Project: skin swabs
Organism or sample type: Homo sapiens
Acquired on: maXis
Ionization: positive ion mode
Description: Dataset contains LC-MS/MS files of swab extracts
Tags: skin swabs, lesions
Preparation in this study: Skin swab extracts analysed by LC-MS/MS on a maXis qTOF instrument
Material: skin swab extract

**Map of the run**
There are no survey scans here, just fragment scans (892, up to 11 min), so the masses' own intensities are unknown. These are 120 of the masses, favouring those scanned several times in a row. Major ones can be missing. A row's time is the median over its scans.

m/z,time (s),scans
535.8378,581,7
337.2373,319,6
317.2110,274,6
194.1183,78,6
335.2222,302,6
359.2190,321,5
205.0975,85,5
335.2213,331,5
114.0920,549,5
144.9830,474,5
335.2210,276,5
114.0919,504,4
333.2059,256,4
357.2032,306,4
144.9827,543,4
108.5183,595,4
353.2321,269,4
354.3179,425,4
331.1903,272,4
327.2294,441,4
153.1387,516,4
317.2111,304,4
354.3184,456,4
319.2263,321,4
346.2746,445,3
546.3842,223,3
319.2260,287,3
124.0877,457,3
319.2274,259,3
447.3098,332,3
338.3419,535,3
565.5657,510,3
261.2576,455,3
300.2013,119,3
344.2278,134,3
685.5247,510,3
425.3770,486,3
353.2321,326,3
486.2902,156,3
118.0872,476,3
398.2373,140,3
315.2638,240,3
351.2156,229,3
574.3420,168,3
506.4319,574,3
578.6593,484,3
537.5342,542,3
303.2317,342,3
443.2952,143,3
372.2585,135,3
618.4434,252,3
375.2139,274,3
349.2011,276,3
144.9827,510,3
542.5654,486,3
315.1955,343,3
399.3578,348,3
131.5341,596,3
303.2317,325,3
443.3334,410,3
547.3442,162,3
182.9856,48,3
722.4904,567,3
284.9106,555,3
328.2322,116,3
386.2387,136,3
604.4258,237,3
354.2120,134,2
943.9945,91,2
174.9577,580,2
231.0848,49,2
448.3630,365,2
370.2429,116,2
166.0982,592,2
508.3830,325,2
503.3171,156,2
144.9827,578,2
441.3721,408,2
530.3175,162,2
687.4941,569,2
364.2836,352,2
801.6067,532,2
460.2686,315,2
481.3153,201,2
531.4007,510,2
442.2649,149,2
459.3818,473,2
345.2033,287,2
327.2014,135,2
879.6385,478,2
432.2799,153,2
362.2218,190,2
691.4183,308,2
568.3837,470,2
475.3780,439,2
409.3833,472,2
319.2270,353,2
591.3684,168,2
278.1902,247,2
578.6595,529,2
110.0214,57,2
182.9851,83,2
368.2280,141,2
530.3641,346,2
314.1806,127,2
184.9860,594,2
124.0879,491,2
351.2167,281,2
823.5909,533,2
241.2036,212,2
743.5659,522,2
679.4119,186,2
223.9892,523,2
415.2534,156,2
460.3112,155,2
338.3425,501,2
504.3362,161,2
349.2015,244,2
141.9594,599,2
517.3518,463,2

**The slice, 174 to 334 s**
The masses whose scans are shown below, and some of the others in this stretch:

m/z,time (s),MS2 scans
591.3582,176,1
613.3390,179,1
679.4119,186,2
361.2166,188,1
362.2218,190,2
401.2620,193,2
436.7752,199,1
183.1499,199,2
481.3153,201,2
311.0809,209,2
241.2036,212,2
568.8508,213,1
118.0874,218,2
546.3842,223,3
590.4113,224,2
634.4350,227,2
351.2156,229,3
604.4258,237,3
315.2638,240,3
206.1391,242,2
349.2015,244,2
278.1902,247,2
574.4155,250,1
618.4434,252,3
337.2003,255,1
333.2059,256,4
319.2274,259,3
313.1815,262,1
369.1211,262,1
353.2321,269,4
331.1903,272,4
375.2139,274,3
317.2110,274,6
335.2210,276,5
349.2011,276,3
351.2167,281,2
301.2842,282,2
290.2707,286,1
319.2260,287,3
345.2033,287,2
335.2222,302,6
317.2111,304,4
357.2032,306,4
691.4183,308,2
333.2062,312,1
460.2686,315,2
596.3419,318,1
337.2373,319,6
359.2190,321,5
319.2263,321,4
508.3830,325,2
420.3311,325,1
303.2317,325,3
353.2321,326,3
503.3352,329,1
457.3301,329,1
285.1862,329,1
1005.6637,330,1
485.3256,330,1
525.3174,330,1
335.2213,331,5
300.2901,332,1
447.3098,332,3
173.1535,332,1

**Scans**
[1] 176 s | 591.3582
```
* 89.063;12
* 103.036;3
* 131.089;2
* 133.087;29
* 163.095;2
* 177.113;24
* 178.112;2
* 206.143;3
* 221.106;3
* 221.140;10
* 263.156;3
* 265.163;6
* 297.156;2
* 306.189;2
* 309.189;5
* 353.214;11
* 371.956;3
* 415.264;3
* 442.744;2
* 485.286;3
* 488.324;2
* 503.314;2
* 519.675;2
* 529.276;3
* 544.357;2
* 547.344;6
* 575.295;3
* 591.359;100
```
[M+H]+ of C26H54O14, probably HO-PEG13-OH, OCCOCCOCCOCCOCCOCCOCCOCCOCCOCCOCCOCCOCCO. Estimated probability 0.85.
Fragment ions: 133.087: C6H13O3+ (*CCOCCOCCO) | 163.095: C7H15O4+ (*COCCOCCOCCO) | 177.113: C8H17O4+ (*CCOCCOCCOCCO) | 221.140: C10H21O5+ (*CCOCCOCCOCCOCCO) | 265.163: C12H25O6+ (*CCOCCOCCOCCOCCOCCO) | 297.156: C12H25O8+ | 309.189: C14H29O7+ (*CCOCCOCCOCCOCCOCCOCCO) | 353.214: C16H33O8+ (*CCOCCOCCOCCOCCOCCOCCOCCO) | 591.359: precursor
Possible structures for C26H54O14 [M+H]+ (probability): HO-PEG13-OH, OCCOCCOCCOCCOCCOCCOCCOCCOCCOCCOCCOCCOCCO: 85% | not listed: 15%

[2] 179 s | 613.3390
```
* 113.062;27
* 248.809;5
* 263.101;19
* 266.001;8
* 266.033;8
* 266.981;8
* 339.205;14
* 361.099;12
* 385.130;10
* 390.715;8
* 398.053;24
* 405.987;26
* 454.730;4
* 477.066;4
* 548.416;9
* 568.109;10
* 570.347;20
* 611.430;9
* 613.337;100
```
Elutes with scan 1, and together they fit one molecule, C26H54O14, as [M+H]+ there and [M+Na]+ here. That would make the ion C26H54NaO14+.

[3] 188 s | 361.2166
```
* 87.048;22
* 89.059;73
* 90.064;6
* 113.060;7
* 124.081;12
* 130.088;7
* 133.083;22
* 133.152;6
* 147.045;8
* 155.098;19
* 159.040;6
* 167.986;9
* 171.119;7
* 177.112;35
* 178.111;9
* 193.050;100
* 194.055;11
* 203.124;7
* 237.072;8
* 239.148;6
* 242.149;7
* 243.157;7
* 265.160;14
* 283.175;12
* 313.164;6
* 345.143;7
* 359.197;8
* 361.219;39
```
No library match. No formula scored well. By mass alone: 130.088 C6H12NO2+, 89.059 C4H9O2+.

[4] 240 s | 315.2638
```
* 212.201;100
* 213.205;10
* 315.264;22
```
Tentatively 2-[3-(decanoylamino)propyl-dimethylazaniumyl]acetate, CCCCCCCCCC(=O)NCCC[N+](C)(C)CC(=O)[O-] (C17H34N2O3, [M+H]+). Estimated probability 0.54.
Fragment ions: 212.201: C13H26NO+ | 315.264: precursor
Possible structures for C17H34N2O3 [M+H]+ (probability): 2-[3-(decanoylamino)propyl-dimethylazaniumyl]acetate, CCCCCCCCCC(=O)NCCC[N+](C)(C)CC(=O)[O-]: 54% | not listed: 46%

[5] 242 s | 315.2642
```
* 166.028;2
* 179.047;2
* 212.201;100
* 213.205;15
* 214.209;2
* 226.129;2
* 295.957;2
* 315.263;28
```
Tentatively 2-[3-(decanoylamino)propyl-dimethylazaniumyl]acetate, CCCCCCCCCC(=O)NCCC[N+](C)(C)CC(=O)[O-] (C17H34N2O3, [M+H]+). Estimated probability 0.52.
Fragment ions: 212.201: C13H26NO+ | 315.263: precursor
Possible structures for C17H34N2O3 [M+H]+ (probability): 2-[3-(decanoylamino)propyl-dimethylazaniumyl]acetate, CCCCCCCCCC(=O)NCCC[N+](C)(C)CC(=O)[O-]: 52% | not listed: 48%

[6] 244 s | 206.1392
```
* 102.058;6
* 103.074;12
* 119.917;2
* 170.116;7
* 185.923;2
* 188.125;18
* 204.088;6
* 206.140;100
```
Composition C9H20NO4+; not identified further. A better scan would help confirm this.

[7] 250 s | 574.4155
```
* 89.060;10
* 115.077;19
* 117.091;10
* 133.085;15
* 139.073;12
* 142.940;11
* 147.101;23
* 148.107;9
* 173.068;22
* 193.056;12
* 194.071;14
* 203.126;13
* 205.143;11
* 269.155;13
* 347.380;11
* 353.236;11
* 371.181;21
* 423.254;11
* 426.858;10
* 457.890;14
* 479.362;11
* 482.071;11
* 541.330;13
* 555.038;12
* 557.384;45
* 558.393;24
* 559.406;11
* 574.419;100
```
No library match. No formula scored well. By mass alone: 115.077 C6H11O2+, 89.060 C4H9O2+.

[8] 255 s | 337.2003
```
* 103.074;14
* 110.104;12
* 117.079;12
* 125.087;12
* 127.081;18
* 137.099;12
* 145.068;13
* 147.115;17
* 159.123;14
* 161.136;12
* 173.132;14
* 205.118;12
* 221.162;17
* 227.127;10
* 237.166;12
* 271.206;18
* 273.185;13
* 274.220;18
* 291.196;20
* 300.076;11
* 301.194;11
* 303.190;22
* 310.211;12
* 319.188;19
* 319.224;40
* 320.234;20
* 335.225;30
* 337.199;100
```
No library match. No formula scored well. Precursor loses H2O to 319.188, CH2O2 to 291.196, CH2O2 + H2O to 273.185.

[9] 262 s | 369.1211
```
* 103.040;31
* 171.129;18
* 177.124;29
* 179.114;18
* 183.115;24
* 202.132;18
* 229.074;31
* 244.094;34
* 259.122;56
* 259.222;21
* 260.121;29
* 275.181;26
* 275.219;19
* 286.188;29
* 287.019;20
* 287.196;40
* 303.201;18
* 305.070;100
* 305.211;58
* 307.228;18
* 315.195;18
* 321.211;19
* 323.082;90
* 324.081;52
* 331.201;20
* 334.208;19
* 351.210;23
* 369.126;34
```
Ion formula probably C17H22ClN2O5+.

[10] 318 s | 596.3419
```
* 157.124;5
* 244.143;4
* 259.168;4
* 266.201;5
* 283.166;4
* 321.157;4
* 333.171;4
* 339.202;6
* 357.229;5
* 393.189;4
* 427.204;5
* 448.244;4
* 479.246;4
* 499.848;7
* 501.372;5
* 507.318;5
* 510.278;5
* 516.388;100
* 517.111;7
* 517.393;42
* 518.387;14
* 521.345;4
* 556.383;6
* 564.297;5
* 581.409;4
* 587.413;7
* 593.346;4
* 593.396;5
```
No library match. No formula scored well. Precursor loses SO3 to 516.388. By mass alone: 157.124 C9H17O2+.

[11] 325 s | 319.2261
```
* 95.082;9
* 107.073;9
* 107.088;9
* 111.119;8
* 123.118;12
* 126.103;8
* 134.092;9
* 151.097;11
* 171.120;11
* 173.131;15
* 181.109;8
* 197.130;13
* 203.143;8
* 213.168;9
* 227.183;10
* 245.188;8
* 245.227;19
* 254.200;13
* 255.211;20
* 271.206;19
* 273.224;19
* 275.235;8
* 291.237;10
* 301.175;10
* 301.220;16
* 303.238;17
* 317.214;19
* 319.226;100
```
C20H31O3+; most likely C20H30O3 as [M+H]+. No structure assigned.

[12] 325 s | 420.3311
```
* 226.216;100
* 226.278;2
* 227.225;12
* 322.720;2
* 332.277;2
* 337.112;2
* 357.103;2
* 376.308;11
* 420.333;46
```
[M+H]+ of C22H45NO6; probably CCCCCCCCCCCC(=O)NCCOCCOCCOCCOCCO or a near isomer. Estimated probability 0.70.
Fragment ions: 226.216: C14H28NO+ | 376.308: C20H42NO5+ loss of C2H4O | 420.333: precursor

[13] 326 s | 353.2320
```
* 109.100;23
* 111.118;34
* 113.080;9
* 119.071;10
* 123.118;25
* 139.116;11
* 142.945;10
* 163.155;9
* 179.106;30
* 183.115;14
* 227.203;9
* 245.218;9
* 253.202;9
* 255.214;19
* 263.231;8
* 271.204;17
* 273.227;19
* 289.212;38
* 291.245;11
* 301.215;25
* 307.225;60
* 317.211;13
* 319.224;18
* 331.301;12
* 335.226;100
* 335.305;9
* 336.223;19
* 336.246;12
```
Ion formula probably C20H33O5+.

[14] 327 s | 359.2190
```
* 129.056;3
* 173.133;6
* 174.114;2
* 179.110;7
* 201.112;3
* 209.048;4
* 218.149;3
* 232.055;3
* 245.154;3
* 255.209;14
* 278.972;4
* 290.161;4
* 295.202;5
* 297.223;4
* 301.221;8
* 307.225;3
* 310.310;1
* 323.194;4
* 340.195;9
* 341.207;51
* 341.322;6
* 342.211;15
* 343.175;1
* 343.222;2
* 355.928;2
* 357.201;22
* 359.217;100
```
C20H32NaO4+; most likely C20H32O4 as [M+Na]+. No structure assigned. Estimated probability 0.87.
Fragment ions: 129.056: C6H9O3+ | 173.133: C13H17+ | 201.112: C10H17O4+ | 245.154: C16H21O2+ | 295.202: C19H28NaO+ loss of CH2O2 + H2O | 341.207: C20H30NaO3+ loss of H2O | 359.217: precursor

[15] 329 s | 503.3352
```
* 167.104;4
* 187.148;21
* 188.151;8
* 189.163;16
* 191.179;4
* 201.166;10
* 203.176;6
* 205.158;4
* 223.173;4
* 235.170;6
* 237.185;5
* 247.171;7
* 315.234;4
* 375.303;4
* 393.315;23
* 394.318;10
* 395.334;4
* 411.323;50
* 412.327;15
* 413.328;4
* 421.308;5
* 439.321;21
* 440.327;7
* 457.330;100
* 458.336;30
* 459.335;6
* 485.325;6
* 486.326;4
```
Ion formula probably C30H47O6+. A better scan would help confirm this. Estimated probability 0.86.
Fragment ions: 187.148: C14H19+ | 189.163: C14H21+ | 201.166: C15H21+ | 235.170: C15H23O2+ | 237.185: C15H25O2+ | 247.171: C16H23O2+ | 375.303: C28H39+ | 393.315: C28H41O+ | 411.323: C28H43O2+ loss of C2H4O4 | 421.308: C29H41O2+ | 439.321: C29H43O3+ loss of CH2O2 + H2O | 457.330: C29H45O4+ loss of CH2O2 | 485.325: C30H45O5+ loss of H2O

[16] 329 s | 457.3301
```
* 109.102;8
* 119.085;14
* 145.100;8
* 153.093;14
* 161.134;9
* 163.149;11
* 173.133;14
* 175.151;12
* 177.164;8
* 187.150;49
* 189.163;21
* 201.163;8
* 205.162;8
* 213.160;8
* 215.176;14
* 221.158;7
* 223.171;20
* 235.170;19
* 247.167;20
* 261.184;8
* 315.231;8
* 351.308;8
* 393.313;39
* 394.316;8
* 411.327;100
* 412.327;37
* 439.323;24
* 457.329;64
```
Ion formula probably C29H45O4+. Estimated probability 0.82.
Fragment ions: 109.102: C8H13+ | 119.085: C9H11+ | 145.100: C11H13+ | 161.134: C12H17+ | 163.149: C12H19+ | 173.133: C13H17+ | 177.164: C13H21+ | 187.150: C14H19+ | 189.163: C14H21+ | 201.163: C15H21+ | 223.171: C14H23O2+ | 235.170: C15H23O2+ | 247.167: C16H23O2+ | 261.184: C17H25O2+ | 315.231: C21H31O2+ | 351.308: C26H39+ | 393.313: C28H41O+ loss of CH2O2 + H2O | 411.327: C28H43O2+ loss of CH2O2 | 439.323: C29H43O3+ loss of H2O | 457.329: precursor

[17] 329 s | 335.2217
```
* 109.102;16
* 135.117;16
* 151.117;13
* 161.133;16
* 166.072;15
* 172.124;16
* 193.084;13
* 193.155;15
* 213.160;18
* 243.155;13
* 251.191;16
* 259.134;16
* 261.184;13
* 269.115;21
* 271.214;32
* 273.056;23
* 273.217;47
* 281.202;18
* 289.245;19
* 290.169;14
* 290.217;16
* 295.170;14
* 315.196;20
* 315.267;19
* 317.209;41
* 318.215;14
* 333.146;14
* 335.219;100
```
Composition C20H31O4+; not identified further. A better scan would help confirm this. Much of the strong signal is not assigned to this ion.

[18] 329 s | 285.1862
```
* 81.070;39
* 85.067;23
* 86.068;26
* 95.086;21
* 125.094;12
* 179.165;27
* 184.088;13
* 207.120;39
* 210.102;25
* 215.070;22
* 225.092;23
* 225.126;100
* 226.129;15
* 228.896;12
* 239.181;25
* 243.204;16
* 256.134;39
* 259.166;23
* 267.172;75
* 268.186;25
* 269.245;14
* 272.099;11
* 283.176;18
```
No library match. No formula scored well. Precursor loses CH2O2 to 239.181. By mass alone: 95.086 C7H11+.

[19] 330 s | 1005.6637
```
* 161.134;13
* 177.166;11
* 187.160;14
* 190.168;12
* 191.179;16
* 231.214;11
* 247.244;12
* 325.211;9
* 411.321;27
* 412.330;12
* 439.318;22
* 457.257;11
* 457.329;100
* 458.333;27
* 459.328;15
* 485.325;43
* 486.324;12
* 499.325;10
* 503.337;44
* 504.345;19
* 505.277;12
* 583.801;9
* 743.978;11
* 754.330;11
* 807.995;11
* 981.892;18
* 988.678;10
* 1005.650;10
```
Ion formula probably C60H93O12+. This ion alone may not settle the call. Estimated probability 0.79.
Fragment ions: 191.179: C14H23+ | 247.244: C18H31+ | 411.321: C28H43O2+ | 439.318: C29H43O3+ | 457.329: C29H45O4+ | 503.337: C30H47O6+

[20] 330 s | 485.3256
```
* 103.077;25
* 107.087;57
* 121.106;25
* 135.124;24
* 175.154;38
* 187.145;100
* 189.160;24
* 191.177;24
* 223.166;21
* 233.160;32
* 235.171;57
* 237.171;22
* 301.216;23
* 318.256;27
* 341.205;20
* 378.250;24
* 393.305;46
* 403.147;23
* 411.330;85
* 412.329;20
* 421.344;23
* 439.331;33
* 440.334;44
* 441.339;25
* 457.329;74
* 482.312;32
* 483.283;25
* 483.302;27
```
Composition C30H45O5+; not identified further. A better scan would help confirm this. Much of the strong signal is not assigned to this ion.

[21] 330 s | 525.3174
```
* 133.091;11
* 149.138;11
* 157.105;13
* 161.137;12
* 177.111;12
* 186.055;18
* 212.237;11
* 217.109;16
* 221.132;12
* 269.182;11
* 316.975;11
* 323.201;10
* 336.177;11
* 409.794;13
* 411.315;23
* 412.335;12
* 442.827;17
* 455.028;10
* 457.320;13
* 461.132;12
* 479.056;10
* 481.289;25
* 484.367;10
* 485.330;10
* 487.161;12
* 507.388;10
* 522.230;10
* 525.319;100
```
Composition C30H46NaO6+; not identified further. This ion alone may not settle the call.

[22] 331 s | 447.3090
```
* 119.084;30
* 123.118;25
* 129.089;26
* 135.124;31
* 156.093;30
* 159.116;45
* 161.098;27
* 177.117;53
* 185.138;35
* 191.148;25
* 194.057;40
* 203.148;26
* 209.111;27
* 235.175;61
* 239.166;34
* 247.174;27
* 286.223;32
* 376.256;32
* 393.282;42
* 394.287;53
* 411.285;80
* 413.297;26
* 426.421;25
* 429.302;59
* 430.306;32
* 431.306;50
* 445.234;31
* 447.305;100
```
Ion formula probably C27H43O5+. Estimated probability 0.81.
Fragment ions: 119.084: C9H11+ | 123.118: C9H15+ | 129.089: C7H13O2+ | 159.116: C12H15+ | 161.098: C11H13O+ | 239.166: C14H23O3+ | 393.282: C27H37O2+ loss of 3 H2O | 411.285: C27H39O3+ loss of 2 H2O | 429.302: C27H41O4+ loss of H2O | 447.305: precursor
Possible structures for C27H42O5 [M+H]+ (probability): CC(CCC(=O)O)C1CCC2(C)C3C(=O)CC4C(C)(C)C(O)CCC4(C)C3C(=O)CC12C: 38% | not listed: 62%

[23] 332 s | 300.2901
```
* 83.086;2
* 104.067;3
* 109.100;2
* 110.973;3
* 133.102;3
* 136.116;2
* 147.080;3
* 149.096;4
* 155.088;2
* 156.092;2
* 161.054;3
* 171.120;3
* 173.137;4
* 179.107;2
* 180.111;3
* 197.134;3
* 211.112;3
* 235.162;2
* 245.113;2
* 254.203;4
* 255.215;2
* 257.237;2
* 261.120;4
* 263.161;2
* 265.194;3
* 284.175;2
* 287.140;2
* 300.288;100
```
Composition C18H38NO2+; not identified further. A better scan would help confirm this.

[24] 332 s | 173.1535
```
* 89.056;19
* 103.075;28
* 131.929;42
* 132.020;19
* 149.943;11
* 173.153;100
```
C10H21O2+; most likely C10H20O2 as [M+H]+. No structure assigned.

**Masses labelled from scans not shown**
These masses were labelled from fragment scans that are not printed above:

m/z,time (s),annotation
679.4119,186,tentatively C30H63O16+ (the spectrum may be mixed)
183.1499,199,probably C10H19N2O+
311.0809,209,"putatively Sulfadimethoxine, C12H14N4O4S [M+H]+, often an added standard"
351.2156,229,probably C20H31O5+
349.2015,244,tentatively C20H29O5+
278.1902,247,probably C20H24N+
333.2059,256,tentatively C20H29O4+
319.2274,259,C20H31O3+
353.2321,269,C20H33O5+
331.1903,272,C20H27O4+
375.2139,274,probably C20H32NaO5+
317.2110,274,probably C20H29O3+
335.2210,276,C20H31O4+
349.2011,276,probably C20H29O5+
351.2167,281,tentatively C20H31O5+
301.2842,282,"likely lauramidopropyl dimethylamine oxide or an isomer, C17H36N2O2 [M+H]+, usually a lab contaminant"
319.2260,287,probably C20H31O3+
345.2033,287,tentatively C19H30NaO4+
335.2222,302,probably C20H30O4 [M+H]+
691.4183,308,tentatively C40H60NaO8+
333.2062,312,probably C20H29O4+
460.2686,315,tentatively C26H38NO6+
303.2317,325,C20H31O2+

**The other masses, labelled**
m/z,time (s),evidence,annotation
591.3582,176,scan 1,"likely HO-PEG13-OH, C26H54O14 [M+H]+, usually a lab contaminant"
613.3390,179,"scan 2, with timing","probably [M+Na]+ of the molecule that gives 591.3582 (likely HO-PEG13-OH), usually a lab contaminant"
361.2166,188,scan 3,unknown
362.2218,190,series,"probably an ethoxylated polymer, one of a series with steps of C2H4O"
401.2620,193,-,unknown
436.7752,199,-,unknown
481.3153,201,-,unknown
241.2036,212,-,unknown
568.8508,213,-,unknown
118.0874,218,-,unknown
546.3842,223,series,"probably an ethoxylated polymer, one of a series with steps of C2H4O"
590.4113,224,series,"probably an ethoxylated polymer, one of a series with steps of C2H4O"
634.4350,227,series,"probably an ethoxylated polymer, one of a series with steps of C2H4O"
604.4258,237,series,"probably an ethoxylated polymer, one of a series with steps of C2H4O"
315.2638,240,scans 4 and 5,"tentatively 2-[3-(decanoylamino)propyl-dimethylazaniumyl]acetate, C17H34N2O3 [M+H]+, usually a lab contaminant"
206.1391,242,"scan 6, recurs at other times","probably C9H20NO4+ (perhaps background, or a peak's tail)"
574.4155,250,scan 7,unknown
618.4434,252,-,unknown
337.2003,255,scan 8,unknown
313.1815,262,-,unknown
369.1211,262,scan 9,tentatively C17H22ClN2O5+
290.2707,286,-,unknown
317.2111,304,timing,probably [M+H-H2O]+ of the molecule that gives 335.2222 (C20H30O4)
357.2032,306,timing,probably [M+Na]+ of the molecule that gives 335.2222 (C20H30O4)
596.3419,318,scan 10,unknown
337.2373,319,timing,probably [M+H]+ of the molecule that gives 359.2190 (C20H32O4)
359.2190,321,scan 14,probably C20H32O4 [M+Na]+
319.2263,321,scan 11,probably C20H30O3 [M+H]+
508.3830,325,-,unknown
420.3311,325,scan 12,"likely CCCCCCCCCCCC(=O)NCCOCCOCCOCCOCCO or an isomer, C22H45NO6 [M+H]+, usually a lab contaminant"
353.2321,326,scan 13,tentatively C20H33O5+
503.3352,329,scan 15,tentatively C30H47O6+
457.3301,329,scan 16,tentatively C29H45O4+
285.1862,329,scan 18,unknown
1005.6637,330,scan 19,tentatively C60H93O12+
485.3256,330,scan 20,probably C30H45O5+ (the spectrum may be mixed)
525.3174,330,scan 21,probably C30H46NaO6+
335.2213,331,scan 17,probably C20H31O4+ (the spectrum may be mixed)
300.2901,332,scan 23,probably C18H38NO2+
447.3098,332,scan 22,tentatively C27H43O5+
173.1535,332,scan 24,probably C10H20O2 [M+H]+

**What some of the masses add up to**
- At 176 s, 2 masses probably come from one molecule, likely HO-PEG13-OH (C26H54O14), usually a lab contaminant: 591.3582 [M+H]+ and 613.3390 [M+Na]+.
- At 302 s, 3 masses probably come from one molecule, C20H30O4: 335.2222 [M+H]+, 357.2032 [M+Na]+ and 317.2111 [M+H-H2O]+.
- At 321 s, 2 masses probably come from one molecule, C20H32O4: 359.2190 [M+Na]+ and 337.2373 [M+H]+.